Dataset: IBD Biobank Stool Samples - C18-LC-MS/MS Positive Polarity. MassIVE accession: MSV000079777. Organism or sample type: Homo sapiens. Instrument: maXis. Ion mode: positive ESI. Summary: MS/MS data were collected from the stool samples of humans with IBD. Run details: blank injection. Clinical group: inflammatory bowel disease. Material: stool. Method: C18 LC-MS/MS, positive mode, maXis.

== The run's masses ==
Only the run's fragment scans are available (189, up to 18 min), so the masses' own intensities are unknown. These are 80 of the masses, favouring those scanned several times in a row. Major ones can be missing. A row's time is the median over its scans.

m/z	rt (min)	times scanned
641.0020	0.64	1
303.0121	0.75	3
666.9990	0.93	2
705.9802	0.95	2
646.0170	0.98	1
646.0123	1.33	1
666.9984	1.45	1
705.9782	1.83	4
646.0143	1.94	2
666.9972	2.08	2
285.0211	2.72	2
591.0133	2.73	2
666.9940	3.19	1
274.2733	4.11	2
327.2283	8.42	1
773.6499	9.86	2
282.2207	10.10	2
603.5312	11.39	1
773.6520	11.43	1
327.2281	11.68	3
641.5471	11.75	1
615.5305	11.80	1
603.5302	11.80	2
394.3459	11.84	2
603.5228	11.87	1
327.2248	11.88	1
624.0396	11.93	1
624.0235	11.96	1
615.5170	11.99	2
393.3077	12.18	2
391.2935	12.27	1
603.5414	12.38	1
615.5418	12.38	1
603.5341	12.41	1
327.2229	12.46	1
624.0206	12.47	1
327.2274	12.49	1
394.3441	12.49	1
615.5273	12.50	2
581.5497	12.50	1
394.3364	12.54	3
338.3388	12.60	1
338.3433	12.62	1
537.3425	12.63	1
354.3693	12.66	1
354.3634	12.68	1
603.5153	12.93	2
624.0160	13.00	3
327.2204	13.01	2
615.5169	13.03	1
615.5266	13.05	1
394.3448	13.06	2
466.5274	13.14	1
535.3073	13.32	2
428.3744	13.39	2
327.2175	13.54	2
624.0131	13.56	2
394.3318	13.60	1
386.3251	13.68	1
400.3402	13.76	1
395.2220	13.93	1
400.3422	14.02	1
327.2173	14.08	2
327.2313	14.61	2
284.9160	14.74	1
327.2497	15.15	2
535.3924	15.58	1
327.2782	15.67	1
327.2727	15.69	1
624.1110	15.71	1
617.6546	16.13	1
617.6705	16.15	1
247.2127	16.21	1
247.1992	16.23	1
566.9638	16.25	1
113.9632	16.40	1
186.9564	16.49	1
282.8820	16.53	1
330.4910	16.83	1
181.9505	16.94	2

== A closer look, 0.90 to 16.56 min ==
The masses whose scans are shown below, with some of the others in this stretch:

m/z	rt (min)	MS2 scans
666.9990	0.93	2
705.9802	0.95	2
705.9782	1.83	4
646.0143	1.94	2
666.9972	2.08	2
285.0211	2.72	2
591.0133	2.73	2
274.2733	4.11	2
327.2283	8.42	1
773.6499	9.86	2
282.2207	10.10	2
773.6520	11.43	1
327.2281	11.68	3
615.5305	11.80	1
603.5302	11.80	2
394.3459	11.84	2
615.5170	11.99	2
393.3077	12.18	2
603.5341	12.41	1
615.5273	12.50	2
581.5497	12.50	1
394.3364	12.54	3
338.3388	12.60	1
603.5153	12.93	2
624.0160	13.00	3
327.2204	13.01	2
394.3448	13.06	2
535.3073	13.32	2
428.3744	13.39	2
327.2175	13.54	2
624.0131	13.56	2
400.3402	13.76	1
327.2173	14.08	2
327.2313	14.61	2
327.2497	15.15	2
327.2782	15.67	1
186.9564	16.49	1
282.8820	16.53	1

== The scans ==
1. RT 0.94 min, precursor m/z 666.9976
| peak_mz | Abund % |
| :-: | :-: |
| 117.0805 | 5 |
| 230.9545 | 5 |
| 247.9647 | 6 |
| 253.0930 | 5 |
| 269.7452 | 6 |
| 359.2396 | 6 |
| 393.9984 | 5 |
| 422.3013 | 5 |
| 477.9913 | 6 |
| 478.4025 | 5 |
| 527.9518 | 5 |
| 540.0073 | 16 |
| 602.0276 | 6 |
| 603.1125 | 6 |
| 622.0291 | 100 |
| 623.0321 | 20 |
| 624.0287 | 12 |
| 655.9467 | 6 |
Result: Formula: undetermined. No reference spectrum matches.

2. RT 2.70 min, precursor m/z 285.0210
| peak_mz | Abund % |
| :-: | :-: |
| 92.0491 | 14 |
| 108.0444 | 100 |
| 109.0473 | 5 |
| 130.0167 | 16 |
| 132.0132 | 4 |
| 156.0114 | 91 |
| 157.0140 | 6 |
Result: [M+H]+ of C10H9ClN4O2S; best candidate, uncertain: Sulfachloropyridazine, Nc1ccc(S(=O)(=O)Nc2ccc(Cl)nn2)cc1. (p = 0.50).
Chance of each structure for C10H9ClN4O2S [M+H]+:
  0.50 Sulfachloropyridazine, Nc1ccc(S(=O)(=O)Nc2ccc(Cl)nn2)cc1
  0.04 Sulfaclozine, Nc1ccc(S(=O)(=O)Nc2cncc(Cl)n2)cc1
  0.46 other
Assigned peaks:
  156.0114: C6H6NO2S+ (loss of C4H4ClN3)
  130.0167: C4H5ClN3+ (loss of C6H5NO2S)
  108.0444: C6H6NO+ (loss of C4H4ClN3OS)
  92.0491: C6H6N+ (loss of C4H4ClN3O2S)

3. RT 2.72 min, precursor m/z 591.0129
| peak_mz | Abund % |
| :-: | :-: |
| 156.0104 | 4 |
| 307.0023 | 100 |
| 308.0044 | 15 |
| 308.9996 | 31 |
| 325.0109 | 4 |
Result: Elutes with scan 2, and the two masses fit one molecule, C10H9ClN4O2S, as [M+H]+ there and [2M+Na]+ here. So this ion is probably C20H18Cl2N8NaO4S2+.

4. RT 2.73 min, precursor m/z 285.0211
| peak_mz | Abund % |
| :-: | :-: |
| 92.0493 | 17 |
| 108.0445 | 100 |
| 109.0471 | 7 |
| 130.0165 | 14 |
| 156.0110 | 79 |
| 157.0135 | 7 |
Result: Sulfachloropyridazine, Nc1ccc(S(=O)(=O)Nc2ccc(Cl)nn2)cc1 or a close isomer (C10H9ClN4O2S, [M+H]+). (p = 0.94).
Chance of each structure for C10H9ClN4O2S [M+H]+:
  0.50 Sulfachloropyridazine, Nc1ccc(S(=O)(=O)Nc2ccc(Cl)nn2)cc1
  0.04 Sulfaclozine, Nc1ccc(S(=O)(=O)Nc2cncc(Cl)n2)cc1
  0.46 other
Assigned peaks:
  156.0110: C6H6NO2S+ (loss of C4H4ClN3)
  130.0165: C4H5ClN3+ (loss of C6H5NO2S)
  108.0445: C6H6NO+ (loss of C4H4ClN3OS)
  92.0493: C6H6N+ (loss of C4H4ClN3O2S)

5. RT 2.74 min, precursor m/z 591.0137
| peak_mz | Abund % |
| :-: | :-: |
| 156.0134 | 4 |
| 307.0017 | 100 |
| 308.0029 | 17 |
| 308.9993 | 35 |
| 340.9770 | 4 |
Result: Comes out with scan 4, and together they fit one molecule, C10H9ClN4O2S, as [M+H]+ there and [2M+Na]+ here. That would make the ion C20H18Cl2N8NaO4S2+.

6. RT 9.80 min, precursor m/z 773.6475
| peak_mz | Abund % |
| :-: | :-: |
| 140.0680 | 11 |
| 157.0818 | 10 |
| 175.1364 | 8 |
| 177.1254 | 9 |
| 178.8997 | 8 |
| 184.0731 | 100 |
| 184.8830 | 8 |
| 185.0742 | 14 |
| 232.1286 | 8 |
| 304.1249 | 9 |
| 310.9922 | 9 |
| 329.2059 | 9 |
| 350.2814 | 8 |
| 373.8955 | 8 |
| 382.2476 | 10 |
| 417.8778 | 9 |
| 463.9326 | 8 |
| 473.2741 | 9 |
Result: A weak lead: SM 39:1;O2, C44H89N2O6P, [M+H]+. (p = 0.57).
Assigned peaks:
  382.2476: C21H37NO3P+
  184.0731: C5H15NO4P+
  177.1254: C12H17O+

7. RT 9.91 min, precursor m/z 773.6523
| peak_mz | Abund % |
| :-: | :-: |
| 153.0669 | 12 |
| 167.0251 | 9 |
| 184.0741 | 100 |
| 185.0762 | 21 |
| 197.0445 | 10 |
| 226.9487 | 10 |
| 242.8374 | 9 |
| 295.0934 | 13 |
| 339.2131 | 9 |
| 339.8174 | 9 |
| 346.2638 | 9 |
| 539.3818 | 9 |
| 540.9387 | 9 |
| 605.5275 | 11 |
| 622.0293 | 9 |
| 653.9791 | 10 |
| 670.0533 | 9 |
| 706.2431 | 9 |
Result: sphingomyelin; SM 39:1;O2; C44H89N2O6P; [M+H]+.
Assigned peaks:
  605.5275: C35H74O5P+ (loss of C9H16N2O)
  153.0669: C5H14O3P+

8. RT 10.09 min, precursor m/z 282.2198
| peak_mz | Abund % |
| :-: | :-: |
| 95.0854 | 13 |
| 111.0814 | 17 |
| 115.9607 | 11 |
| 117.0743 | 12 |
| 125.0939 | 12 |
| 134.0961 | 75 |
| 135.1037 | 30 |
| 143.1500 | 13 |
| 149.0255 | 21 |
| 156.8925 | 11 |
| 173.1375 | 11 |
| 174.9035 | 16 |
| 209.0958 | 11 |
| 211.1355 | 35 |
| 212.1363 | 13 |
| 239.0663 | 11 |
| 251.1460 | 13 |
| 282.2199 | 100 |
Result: Tentative composition C20H28N+. A better scan would help confirm this.

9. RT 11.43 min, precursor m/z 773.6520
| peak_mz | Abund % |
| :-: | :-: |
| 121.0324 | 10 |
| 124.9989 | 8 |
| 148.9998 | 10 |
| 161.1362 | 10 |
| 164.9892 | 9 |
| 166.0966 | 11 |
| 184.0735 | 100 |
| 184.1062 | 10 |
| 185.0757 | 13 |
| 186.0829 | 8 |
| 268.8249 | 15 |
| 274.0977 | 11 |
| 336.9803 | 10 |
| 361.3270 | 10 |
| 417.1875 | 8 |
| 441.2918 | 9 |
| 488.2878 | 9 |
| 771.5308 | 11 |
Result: sphingomyelin; SM 39:1;O2; C44H89N2O6P; [M+H]+.
Assigned peaks:
  184.0735: C5H15NO4P+
  148.9998: C4H6O4P+

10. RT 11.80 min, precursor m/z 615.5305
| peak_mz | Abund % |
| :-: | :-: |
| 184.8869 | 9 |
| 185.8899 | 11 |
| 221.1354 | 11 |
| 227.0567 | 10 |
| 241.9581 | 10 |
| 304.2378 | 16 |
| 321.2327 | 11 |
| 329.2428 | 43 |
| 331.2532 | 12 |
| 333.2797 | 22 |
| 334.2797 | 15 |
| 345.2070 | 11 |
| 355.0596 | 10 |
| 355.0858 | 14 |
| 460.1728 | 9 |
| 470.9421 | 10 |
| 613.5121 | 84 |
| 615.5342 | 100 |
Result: Formula candidates: C35H71N2O6+, score 0.10. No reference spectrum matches.

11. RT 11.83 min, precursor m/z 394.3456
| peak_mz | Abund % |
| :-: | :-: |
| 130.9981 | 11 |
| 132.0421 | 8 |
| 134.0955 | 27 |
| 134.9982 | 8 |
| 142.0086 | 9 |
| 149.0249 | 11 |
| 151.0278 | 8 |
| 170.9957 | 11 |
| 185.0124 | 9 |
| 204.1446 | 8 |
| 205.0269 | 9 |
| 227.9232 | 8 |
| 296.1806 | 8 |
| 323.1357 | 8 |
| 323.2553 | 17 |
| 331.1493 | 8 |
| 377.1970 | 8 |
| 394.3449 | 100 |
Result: Tentative composition C28H44N+. This spectrum alone may not be enough to confirm it.

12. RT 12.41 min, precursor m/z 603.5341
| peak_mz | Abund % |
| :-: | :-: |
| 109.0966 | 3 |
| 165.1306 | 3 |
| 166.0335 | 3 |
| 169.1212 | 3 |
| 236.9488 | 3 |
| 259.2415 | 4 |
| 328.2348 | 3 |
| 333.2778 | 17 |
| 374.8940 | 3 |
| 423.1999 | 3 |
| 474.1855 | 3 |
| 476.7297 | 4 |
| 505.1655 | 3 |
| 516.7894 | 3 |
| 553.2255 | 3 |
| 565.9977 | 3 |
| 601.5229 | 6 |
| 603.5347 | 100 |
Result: Tentative composition C39H71O4+.

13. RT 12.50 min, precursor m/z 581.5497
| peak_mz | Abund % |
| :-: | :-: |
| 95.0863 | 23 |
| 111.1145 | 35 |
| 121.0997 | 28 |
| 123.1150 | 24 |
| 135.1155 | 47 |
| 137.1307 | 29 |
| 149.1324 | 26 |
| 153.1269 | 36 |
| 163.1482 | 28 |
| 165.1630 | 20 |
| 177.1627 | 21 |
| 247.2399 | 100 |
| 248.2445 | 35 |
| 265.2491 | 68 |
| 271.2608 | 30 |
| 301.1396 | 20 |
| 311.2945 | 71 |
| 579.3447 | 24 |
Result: Tentative composition C37H73O4+.

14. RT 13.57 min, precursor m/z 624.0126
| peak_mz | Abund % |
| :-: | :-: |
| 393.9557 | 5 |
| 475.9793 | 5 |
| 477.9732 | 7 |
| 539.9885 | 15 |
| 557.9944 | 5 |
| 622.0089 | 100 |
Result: Likely inorganic or metal-containing ion. (p = 0.80)

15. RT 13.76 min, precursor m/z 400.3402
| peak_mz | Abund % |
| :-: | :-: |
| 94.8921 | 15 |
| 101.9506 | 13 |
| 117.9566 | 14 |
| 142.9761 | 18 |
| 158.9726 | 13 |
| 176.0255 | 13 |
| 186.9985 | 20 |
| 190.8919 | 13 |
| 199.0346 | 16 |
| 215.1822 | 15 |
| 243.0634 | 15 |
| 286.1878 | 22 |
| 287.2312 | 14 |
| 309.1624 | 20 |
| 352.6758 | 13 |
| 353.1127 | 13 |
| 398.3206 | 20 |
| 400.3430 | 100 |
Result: Tentative composition C23H46NO4+. Much of the strong signal is not assigned to this ion.

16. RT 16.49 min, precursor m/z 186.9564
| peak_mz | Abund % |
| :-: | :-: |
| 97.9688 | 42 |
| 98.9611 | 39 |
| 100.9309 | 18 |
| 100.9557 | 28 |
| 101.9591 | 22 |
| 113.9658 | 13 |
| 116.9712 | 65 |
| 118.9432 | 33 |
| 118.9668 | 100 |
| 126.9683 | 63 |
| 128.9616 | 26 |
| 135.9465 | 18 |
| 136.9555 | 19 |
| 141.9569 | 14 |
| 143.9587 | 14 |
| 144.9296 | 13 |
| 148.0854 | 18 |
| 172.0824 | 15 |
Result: Neutral losses: C3H2O3 to 100.9557. Formula: undetermined. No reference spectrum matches.

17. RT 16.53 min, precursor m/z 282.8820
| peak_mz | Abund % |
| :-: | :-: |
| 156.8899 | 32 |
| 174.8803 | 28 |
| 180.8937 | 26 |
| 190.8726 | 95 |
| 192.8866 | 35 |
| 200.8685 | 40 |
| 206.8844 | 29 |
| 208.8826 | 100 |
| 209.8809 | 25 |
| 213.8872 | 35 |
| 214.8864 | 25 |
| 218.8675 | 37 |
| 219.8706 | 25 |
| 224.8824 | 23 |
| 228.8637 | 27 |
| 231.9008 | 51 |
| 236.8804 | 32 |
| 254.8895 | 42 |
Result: Likely inorganic or metal-containing ion. A better scan would help confirm this. (p = 0.78)

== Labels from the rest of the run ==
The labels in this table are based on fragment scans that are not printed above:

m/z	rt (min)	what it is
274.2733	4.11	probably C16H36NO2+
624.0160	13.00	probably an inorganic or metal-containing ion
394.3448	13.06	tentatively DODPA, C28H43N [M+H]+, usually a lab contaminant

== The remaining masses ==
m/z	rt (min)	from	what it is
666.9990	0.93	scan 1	unassigned
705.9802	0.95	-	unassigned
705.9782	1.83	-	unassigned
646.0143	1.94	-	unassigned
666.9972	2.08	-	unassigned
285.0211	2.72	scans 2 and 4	Sulfachloropyridazine or an isomer, C10H9ClN4O2S [M+H]+, often an added standard
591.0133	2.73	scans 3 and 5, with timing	probably [2M+Na]+ of the molecule that gives 285.0211 (Sulfachloropyridazine or an isomer), often an added standard
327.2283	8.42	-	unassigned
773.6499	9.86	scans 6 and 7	SM 39:1;O2, C44H89N2O6P [M+H]+
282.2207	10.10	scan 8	tentatively C20H28N+
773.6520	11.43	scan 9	SM 39:1;O2, C44H89N2O6P [M+H]+
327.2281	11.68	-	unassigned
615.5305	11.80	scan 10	unassigned
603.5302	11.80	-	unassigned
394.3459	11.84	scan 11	tentatively C28H44N+
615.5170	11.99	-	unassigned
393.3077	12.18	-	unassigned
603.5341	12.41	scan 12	tentatively C39H71O4+
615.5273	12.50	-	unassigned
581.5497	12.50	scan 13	tentatively C37H73O4+
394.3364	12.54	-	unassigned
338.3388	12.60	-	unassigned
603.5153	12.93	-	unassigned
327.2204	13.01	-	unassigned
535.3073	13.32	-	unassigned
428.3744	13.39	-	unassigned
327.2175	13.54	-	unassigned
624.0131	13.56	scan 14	probably an inorganic or metal-containing ion
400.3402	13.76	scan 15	tentatively C23H46NO4+ (the spectrum may be mixed)
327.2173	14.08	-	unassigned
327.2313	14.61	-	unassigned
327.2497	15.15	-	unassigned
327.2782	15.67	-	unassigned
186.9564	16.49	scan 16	unassigned
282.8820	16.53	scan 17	probably an inorganic or metal-containing ion

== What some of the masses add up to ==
- At 2.72 min, 2 masses probably come from one molecule, Sulfachloropyridazine or an isomer (C10H9ClN4O2S), often an added standard: 285.0211 [M+H]+ and 591.0133 [2M+Na]+.